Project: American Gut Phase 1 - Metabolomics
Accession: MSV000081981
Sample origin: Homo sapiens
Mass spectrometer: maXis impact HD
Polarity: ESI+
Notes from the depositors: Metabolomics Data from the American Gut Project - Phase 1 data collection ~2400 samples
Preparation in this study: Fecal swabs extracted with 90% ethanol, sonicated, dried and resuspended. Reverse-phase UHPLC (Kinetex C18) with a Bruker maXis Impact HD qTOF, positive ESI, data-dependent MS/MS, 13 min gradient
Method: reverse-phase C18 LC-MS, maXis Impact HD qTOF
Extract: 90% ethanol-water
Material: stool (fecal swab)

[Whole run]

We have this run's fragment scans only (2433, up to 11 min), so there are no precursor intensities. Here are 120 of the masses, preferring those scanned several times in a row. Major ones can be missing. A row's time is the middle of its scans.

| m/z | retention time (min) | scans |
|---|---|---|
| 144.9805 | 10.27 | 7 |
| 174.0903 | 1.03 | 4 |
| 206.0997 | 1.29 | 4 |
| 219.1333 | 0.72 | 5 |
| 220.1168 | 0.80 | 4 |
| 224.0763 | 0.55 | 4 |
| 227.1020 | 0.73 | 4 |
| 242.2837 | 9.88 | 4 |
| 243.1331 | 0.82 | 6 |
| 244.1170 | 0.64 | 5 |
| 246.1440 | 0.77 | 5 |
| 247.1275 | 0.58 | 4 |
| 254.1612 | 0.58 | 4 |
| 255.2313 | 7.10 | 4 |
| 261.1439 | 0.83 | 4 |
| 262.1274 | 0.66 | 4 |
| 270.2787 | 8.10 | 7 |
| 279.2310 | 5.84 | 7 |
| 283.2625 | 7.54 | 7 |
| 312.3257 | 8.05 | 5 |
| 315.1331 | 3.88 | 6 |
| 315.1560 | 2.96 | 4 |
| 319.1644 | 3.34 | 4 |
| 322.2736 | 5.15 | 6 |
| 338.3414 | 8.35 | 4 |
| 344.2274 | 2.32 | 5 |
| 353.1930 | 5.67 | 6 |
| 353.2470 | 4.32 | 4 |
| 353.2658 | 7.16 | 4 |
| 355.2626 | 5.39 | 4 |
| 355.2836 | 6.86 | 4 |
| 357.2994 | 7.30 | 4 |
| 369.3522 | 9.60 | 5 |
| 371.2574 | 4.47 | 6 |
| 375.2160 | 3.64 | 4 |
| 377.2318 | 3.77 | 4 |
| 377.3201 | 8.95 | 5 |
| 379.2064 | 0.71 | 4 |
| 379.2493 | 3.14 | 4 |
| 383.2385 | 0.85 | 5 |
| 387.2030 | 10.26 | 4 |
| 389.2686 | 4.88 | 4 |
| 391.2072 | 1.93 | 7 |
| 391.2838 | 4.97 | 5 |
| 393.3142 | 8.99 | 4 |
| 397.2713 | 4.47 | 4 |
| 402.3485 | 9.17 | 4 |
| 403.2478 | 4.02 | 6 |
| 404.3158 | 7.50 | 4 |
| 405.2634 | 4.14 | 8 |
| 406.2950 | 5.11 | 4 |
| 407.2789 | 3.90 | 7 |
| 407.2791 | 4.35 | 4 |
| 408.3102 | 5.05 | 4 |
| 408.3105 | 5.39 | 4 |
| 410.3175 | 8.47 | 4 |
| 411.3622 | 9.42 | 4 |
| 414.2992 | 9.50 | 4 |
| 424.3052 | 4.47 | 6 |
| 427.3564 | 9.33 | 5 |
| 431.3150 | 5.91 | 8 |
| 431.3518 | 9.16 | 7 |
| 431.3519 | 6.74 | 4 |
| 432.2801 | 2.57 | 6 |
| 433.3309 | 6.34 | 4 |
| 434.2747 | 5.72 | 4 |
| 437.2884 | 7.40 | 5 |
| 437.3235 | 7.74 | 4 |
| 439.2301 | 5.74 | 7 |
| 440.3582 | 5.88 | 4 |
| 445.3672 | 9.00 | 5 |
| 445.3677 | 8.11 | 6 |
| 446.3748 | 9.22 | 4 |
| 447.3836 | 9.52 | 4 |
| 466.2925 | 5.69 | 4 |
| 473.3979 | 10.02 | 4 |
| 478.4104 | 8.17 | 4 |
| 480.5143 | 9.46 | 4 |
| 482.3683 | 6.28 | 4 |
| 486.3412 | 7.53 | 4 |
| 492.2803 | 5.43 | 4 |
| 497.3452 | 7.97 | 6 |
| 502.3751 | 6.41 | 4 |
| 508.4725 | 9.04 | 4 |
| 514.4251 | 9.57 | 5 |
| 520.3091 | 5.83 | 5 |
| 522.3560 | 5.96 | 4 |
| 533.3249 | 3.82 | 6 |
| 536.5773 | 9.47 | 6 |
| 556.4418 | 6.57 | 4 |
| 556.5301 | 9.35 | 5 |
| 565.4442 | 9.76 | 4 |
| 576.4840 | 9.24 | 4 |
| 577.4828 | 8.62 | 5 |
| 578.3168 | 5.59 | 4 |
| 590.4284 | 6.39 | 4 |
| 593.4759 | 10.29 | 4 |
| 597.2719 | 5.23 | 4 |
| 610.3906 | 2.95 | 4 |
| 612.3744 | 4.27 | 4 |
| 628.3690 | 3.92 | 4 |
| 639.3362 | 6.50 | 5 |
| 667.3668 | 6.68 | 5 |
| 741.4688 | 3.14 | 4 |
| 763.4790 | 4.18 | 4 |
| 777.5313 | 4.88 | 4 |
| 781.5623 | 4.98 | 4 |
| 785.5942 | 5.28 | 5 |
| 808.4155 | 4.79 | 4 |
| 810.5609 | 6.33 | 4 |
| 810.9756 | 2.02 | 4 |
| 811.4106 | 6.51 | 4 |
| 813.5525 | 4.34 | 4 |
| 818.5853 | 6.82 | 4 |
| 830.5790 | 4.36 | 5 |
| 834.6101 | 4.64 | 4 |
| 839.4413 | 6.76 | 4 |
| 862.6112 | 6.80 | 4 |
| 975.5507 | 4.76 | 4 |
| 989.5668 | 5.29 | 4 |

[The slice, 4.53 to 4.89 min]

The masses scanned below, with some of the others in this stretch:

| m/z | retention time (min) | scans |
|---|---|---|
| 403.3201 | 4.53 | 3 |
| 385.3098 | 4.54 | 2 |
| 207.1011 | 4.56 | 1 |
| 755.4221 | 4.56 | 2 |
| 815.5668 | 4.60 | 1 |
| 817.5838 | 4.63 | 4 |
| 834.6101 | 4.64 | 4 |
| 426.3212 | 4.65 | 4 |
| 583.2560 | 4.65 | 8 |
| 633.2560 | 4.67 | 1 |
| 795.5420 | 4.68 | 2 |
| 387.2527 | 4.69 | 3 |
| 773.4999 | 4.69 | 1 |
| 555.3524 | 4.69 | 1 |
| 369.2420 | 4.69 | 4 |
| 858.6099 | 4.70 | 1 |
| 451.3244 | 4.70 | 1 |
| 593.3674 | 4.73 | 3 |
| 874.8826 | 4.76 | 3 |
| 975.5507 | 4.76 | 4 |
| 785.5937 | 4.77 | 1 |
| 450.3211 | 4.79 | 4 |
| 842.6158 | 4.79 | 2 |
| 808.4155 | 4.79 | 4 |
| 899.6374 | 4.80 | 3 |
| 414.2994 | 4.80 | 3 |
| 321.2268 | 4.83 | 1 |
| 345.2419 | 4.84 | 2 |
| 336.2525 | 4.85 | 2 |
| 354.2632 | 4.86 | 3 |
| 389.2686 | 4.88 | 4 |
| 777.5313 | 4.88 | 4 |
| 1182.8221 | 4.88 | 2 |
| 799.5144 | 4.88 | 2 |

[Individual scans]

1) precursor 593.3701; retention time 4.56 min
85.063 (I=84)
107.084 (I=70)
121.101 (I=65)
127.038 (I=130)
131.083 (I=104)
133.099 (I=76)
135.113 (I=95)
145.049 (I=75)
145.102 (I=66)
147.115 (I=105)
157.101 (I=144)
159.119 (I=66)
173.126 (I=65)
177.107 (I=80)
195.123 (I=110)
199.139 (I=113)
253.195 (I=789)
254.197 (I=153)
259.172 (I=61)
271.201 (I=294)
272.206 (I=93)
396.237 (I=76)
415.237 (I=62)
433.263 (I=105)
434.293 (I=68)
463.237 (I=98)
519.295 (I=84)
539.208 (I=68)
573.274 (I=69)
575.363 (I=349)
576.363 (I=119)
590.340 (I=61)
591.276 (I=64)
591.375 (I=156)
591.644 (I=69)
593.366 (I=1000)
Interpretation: Best ion formula, uncertain: C33H53O9+.

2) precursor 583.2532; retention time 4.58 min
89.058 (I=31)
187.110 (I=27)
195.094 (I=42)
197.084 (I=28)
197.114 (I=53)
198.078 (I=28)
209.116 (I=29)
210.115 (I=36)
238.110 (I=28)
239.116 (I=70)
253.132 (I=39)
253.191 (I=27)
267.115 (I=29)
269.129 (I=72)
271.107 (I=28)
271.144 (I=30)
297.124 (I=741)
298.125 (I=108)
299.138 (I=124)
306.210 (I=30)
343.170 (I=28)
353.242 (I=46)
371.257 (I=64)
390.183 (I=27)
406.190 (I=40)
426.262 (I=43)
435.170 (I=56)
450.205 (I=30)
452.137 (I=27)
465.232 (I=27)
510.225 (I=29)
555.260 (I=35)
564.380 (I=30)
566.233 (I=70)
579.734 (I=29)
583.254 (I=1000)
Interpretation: Likely formula C33H34N4O6 ([M+H]+, ion C33H35N4O6+). Estimated probability 0.77.
Chance of each structure for C33H34N4O6 [M+H]+: C=CC1=C(C)C(=O)NC1=Cc1[nH]c(Cc2[nH]c3c(c2CCC(=O)O)C(C)C2=C(C=C)C(=O)NC2=C3)c(CCC(=O)O)c1C: 0.19 | COc1cn2c(c(Cc3c4n(cc(OC)c3=O)-c3c(ccnc3CC(C)C)C4O)c1=O)C(=O)c1ccnc(CC(C)C)c1-2 (in silico): 0.08 | something else: 0.73
Peak formulas, by exact mass: 239.116 = C15H15N2O+ | 253.132 = C16H17N2O+ | 269.129 = C21H17+ | 299.138 = C17H19N2O3+ | 406.190 = C27H24N3O+ | 555.260 = C32H35N4O5+ | 583.254 = C33H35N4O6+ precursor

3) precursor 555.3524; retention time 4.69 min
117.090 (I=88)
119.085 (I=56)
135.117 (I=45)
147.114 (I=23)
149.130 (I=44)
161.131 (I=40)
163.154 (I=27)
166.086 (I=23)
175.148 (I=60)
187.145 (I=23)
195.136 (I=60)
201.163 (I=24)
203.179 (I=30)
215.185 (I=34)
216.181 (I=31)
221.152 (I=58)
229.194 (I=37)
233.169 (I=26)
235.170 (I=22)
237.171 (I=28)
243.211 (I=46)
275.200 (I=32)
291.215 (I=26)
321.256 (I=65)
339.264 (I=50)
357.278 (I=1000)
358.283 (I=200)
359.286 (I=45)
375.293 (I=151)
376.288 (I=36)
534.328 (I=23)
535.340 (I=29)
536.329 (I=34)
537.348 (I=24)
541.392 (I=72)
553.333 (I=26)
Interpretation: Likely formula C30H50O9 ([M+H]+, ion C30H51O9+). Estimated probability 0.92.
Chance of each structure for C30H50O9 [M+H]+: CC(CCC(=O)O)C1CCC2C3CC(OC4OC(CO)C(O)C(O)C4O)C4CC(O)CCC4(C)C3CCC12C: 0.15 | CC(CCC(=O)O)C1CCC2C3CCC4CC(OC5OC(CO)C(O)C(O)C5O)CCC4(C)C3CC(O)C12C: 0.09 | chenodeoxycholic acid-3-O-glucoside, CC(CCC(=O)O)C1CCC2C3C(O)CC4CC(OC5OC(CO)C(O)C(O)C5O)CCC4(C)C3CCC12C: 0.06 | something else: 0.70
Peak formulas, by exact mass: 117.090 = C6H13O2+ | 119.085 = C9H11+ | 149.130 = C11H17+ | 175.148 = C13H19+ | 195.136 = C12H19O2+ | 221.152 = C14H21O2+ | 357.278 = C24H37O2+

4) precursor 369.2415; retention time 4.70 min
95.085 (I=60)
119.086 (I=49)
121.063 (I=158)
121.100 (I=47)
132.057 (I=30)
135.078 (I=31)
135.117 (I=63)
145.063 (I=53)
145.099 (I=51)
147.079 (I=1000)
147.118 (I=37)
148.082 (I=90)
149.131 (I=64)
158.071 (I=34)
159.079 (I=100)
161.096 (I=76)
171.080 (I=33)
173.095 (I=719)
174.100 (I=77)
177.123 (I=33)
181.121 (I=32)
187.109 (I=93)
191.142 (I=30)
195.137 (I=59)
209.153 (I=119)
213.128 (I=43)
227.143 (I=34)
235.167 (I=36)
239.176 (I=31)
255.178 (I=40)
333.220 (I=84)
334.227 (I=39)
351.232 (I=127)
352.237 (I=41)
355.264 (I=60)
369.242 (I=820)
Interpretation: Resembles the [M+H-H2O]+ spectrum of a known compound (CC(CCCO)C1CCC2C3C(O)CC4=CC(=O)C=CC4(C)C3CCC12C, m/z 355.2632); the precursor differs by +O -H2. That gives C24H33O3+. Most simply CH2 oxidized to a carbonyl, position undetermined. The link is tentative.
Peak formulas, by exact mass: 95.085 = C7H11+ | 121.100 = C9H13+ | 135.117 = C10H15+ | 145.063 = C10H9O+ | 147.079 = C10H11O+ | 149.131 = C11H17+ | 159.079 = C11H11O+ | 161.096 = C11H13O+ | 171.080 = C12H11O+ | 173.095 = C12H13O+ | 191.142 = C13H19O+ | 227.143 = C16H19O+ | 369.242 = C24H33O3+ precursor

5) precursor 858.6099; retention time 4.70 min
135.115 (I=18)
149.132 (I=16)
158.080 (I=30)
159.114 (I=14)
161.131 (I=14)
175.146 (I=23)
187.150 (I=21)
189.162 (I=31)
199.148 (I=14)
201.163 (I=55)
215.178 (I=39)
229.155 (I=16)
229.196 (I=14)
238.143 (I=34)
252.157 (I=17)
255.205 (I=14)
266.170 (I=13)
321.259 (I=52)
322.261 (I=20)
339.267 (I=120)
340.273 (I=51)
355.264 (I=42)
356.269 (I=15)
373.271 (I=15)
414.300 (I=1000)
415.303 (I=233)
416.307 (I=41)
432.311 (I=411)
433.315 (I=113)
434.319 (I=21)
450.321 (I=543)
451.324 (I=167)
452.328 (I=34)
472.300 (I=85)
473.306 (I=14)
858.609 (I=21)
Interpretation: Best ion formula, uncertain: C50H84NO10+. This ion alone may not settle the call. Estimated probability 0.61.
Peak formulas, by exact mass: 201.163 = C15H21+ | 339.267 = C24H35O+ | 414.300 = C26H40NO3+ | 432.311 = C26H42NO4+ | 450.321 = C26H44NO5+ | 858.609 = C50H84NO10+ precursor

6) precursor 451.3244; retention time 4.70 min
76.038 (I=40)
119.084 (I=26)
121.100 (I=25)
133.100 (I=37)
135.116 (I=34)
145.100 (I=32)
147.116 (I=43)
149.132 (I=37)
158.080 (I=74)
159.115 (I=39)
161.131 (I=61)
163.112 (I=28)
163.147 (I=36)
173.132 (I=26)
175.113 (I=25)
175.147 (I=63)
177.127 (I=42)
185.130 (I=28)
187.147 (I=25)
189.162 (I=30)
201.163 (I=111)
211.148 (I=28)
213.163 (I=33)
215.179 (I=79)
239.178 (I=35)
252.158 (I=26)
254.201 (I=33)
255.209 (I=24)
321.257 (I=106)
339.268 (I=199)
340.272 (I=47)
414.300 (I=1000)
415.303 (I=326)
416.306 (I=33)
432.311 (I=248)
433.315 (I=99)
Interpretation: [M+H]+ of C26H43NO5: Glycoursodeoxycholic acid, CC(CCC(=O)NCC(=O)O)C1CCC2C3C(O)CC4CC(O)CCC4(C)C3CCC12C, or an isomer much like it. Estimated probability 0.93. Class: Steroids and steroid derivatives. The selected precursor is its M+1 isotope peak.

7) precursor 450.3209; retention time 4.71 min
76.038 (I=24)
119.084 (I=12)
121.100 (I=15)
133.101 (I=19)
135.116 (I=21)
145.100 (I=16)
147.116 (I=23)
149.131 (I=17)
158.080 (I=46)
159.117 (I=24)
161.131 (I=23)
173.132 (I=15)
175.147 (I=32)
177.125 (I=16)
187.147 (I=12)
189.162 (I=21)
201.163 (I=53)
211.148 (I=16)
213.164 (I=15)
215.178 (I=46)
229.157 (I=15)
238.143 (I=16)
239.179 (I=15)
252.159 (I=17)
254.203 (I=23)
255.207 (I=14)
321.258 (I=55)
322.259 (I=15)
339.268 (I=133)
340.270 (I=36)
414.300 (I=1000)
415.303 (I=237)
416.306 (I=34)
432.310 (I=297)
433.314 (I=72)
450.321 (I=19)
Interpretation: Glycoursodeoxycholic acid, C26H43NO5, [M+H]+, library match (level 2). SMILES CC(CCC(=O)NCC(=O)O)C1CCC2C3C(O)CC4CC(O)CCC4(C)C3CCC12C Isomers are not excluded. (Lipids and lipid-like molecules / Steroids and steroid derivatives).
Peak formulas, by exact mass: 121.100 = C9H13+ | 135.116 = C10H15+ | 147.116 = C11H15+ | 158.080 = C7H12NO3+ from *C(C)CCC(=O)NCC(=O)O | 161.131 = C12H17+ | 173.132 = C13H17+ | 175.147 = C13H19+ | 177.125 = C12H17O+ | 187.147 = C14H19+ | 189.162 = C14H21+ | 201.163 = C15H21+ | 211.148 = C16H19+ | 213.164 = C16H21+ | 215.178 = C16H23+ | 229.157 = C16H21O+ | 238.143 = C13H20NO3+ | 239.179 = C18H23+ | 252.159 = C14H22NO3+ | 321.258 = C24H33+ | 339.268 = C24H35O+ | 414.300 = C26H40NO3+ | 432.310 = C26H42NO4+ | 450.321 = C26H44NO5+ precursor

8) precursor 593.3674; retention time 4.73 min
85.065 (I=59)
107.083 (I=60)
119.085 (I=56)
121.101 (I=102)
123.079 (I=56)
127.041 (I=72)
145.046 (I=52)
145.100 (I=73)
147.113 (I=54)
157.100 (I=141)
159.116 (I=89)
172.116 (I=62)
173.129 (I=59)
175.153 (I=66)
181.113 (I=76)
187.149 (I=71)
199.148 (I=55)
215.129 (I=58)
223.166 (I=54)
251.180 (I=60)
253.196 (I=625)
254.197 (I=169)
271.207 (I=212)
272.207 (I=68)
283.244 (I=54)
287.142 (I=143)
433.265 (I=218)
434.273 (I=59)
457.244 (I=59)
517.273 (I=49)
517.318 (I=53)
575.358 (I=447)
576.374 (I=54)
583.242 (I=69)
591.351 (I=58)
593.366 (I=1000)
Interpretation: The ion is C33H53O9+. This scan alone may not settle the call.

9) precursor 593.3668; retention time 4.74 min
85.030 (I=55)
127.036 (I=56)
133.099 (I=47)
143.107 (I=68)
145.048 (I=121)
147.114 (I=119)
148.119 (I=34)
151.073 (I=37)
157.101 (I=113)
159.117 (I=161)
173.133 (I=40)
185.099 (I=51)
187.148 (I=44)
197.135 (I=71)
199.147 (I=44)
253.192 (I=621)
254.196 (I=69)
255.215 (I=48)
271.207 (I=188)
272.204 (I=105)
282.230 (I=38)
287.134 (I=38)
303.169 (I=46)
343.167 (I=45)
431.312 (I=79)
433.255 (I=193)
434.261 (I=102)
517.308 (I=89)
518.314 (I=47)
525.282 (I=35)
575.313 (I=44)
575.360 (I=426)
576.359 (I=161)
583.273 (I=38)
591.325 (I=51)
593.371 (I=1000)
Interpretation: Mass differences fit C6H10O5 to 431.312. Low-mass fragments fit 159.117 C12H15+, 157.101 C12H13+, 143.107 C8H15O2+.

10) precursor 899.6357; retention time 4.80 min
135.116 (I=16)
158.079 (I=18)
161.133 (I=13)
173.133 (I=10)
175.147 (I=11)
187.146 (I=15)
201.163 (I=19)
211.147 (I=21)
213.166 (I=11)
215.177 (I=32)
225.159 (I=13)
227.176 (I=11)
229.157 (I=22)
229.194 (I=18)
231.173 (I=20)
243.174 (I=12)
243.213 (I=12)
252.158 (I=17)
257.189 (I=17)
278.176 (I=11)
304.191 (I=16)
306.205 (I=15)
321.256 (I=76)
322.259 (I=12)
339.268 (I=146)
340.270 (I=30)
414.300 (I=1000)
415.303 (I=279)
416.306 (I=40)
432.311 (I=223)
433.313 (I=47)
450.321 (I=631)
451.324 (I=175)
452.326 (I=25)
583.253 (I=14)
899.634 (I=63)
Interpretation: Appears at about the same time as scan 7, and the two masses fit one molecule, C26H43NO5, as [M+H]+ there and [2M+H]+ here. So this ion is probably C52H87N2O10+.
Peak formulas, by exact mass: 321.256 = C24H33+ | 339.268 = C24H35O+ | 899.634 = C52H87N2O10+ precursor

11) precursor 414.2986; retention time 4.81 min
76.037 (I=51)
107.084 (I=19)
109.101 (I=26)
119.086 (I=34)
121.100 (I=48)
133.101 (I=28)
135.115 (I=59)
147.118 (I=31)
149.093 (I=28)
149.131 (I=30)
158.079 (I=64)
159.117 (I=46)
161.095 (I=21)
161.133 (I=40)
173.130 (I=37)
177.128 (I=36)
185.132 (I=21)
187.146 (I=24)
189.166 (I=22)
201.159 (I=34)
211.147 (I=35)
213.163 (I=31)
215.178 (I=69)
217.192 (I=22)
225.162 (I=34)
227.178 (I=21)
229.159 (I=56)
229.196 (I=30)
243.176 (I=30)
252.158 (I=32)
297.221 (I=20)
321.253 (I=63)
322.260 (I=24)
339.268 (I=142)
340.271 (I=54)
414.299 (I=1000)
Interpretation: Comes out with scan 7, and together they fit one molecule, C26H43NO5, as [M+H]+ there and [M+H-2H2O]+ here. So this ion is probably C26H40NO3+.
Peak formulas, by exact mass: 107.084 = C8H11+ | 109.101 = C8H13+ | 121.100 = C9H13+ | 133.101 = C10H13+ | 135.115 = C10H15+ | 149.131 = C11H17+ | 158.079 = C7H12NO3+ | 161.095 = C11H13O+ | 173.130 = C13H17+ | 185.132 = C14H17+ | 187.146 = C14H19+ | 211.147 = C16H19+ | 213.163 = C16H21+ | 215.178 = C16H23+ | 225.162 = C17H21+ | 227.178 = C17H23+ | 252.158 = C14H22NO3+ | 297.221 = C21H29O+ | 321.253 = C24H33+ | 339.268 = C24H35O+ | 414.299 = C26H40NO3+ precursor

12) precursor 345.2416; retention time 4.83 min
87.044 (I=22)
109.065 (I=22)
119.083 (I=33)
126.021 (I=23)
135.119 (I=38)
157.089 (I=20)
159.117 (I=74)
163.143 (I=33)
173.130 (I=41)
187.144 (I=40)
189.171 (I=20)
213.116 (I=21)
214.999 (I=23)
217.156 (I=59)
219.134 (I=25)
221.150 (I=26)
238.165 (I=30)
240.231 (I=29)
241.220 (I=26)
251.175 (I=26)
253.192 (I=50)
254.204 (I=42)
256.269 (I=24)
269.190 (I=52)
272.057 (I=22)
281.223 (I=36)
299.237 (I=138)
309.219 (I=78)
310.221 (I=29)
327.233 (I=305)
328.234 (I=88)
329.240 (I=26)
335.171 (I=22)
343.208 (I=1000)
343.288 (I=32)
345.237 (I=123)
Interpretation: Likely formula C22H32O3 ([M+H]+, ion C22H33O3+). Some main peaks are unassigned, so the spectrum may be mixed.

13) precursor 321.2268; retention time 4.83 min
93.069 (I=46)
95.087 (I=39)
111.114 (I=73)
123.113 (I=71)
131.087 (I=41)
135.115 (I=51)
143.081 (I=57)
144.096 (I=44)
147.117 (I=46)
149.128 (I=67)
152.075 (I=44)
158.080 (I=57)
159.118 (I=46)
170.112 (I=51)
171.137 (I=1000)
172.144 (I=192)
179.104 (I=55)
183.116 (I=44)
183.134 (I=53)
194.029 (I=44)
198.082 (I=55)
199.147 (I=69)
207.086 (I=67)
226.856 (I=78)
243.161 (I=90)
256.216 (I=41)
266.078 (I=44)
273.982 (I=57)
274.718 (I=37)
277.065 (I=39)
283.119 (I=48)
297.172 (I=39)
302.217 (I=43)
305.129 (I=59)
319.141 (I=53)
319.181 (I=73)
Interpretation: [M+H]+ of C16H32O6, probably 2-[2-[2-(2-hydroxyethoxy)ethoxy]ethoxy]ethyl octanoate, CCCCCCCC(=O)OCCOCCOCCOCCO. Estimated probability 0.74. Class: Fatty Acyls. This scan alone may not settle the call.
Chance of each structure for C16H32O6 [M+H]+: 2-[2-[2-(2-hydroxyethoxy)ethoxy]ethoxy]ethyl octanoate, CCCCCCCC(=O)OCCOCCOCCOCCO: 0.74 | something else: 0.26
Peak formulas, by exact mass: 93.069 = C7H9+ | 147.117 = C11H15+ | 171.137 = C10H19O2+ from *CCOC(=O)CCCCCCC | 207.086 = C8H15O6+

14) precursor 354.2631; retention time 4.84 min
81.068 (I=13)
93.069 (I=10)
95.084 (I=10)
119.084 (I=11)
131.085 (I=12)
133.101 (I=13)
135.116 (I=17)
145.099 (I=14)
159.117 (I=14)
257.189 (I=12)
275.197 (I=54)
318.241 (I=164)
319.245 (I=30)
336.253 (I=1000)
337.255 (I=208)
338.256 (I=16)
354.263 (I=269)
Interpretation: Likely formula C20H35NO4 ([M+H]+, ion C20H36NO4+). Estimated probability 0.92.
Peak formulas, by exact mass: 275.197 = C18H27O2+ | 318.241 = C20H32NO2+ | 336.253 = C20H34NO3+ | 354.263 = C20H36NO4+ precursor

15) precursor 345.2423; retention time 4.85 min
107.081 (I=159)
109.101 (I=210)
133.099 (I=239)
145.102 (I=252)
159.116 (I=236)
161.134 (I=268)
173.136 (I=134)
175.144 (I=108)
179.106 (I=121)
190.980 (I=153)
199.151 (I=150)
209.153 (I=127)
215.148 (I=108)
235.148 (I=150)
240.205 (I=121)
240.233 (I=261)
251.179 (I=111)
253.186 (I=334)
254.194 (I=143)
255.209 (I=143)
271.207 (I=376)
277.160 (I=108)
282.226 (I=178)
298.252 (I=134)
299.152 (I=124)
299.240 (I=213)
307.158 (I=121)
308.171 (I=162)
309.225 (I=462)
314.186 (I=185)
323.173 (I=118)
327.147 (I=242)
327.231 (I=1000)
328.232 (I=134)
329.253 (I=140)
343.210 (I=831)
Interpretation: The ion is C22H33O3+.

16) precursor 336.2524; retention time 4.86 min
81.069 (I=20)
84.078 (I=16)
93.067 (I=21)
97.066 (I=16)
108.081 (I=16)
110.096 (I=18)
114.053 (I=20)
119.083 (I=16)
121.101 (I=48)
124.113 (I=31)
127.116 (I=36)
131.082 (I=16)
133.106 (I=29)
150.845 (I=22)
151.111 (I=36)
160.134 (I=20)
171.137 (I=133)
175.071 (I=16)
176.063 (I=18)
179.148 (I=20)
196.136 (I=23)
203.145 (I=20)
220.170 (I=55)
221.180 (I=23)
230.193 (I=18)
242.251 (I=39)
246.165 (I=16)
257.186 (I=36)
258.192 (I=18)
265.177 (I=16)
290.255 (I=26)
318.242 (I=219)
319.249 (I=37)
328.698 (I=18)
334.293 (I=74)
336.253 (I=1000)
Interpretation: The ion is C20H34NO3+. Estimated probability 0.98.
Peak formulas, by exact mass: 81.069 = C6H9+ | 108.081 = C7H10N+ | 110.096 = C7H12N+ | 114.053 = C5H8NO2+ | 121.101 = C9H13+ | 151.111 = C10H15O+ | 171.137 = C10H19O2+ | 220.170 = C14H22NO+ | 265.177 = C16H25O3+ | 318.242 = C20H32NO2+ | 319.249 = C20H33NO2+• | 336.253 = C20H34NO3+ precursor

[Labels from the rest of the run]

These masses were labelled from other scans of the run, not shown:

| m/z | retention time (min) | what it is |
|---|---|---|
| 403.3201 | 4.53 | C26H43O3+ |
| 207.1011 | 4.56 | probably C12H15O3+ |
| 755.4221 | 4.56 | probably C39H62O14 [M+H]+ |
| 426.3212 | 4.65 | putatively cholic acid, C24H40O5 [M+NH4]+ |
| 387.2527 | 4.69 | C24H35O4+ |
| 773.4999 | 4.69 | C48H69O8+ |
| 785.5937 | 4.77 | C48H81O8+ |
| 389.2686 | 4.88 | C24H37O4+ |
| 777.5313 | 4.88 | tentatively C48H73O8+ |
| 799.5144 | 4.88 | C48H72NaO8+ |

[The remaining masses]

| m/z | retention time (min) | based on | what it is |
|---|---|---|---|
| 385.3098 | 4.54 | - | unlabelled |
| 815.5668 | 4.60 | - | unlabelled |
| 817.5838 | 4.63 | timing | probably [2M+H]+ of the molecule that gives 426.3212 (putatively cholic acid) |
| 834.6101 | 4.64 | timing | probably [2M+NH4]+ of the molecule that gives 426.3212 (putatively cholic acid) |
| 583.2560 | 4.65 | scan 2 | probably C33H34N4O6 [M+H]+ |
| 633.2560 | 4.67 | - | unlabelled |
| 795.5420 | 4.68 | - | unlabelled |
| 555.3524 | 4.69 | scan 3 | probably C30H50O9 [M+H]+ |
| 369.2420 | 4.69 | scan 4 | C24H33O3+ |
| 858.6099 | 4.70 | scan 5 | tentatively C50H84NO10+ |
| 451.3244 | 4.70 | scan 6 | perhaps an isotope peak of C26H44NO5+ |
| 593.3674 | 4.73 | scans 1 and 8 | tentatively C33H53O9+ |
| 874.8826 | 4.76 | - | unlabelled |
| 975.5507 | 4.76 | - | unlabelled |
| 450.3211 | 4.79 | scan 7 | putatively Glycoursodeoxycholic acid, C26H43NO5 [M+H]+ |
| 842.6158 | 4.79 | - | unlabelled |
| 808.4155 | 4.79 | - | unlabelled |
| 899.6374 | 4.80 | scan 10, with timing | probably [2M+H]+ of the molecule that gives 450.3211 (putatively Glycoursodeoxycholic acid) |
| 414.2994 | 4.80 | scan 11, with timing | probably [M+H-2H2O]+ of the molecule that gives 450.3211 (putatively Glycoursodeoxycholic acid) |
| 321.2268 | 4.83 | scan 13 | likely 2-[2-[2-(2-hydroxyethoxy)ethoxy]ethoxy]ethyl octanoate, C16H32O6 [M+H]+, usually a lab contaminant |
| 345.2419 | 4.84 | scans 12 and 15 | probably C22H32O3 [M+H]+ (the spectrum may be mixed) |
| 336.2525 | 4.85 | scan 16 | C20H34NO3+ |
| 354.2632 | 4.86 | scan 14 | probably C20H35NO4 [M+H]+ |
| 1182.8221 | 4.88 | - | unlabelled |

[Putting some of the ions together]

- At 4.65 min, 3 masses probably come from one molecule, putatively cholic acid (C24H40O5): 426.3212 [M+NH4]+, 817.5838 [2M+H]+ and 834.6101 [2M+NH4]+.
- At 4.79 min, 3 masses probably come from one molecule, putatively Glycoursodeoxycholic acid (C26H43NO5): 450.3211 [M+H]+, 414.2994 [M+H-2H2O]+ and 899.6374 [2M+H]+.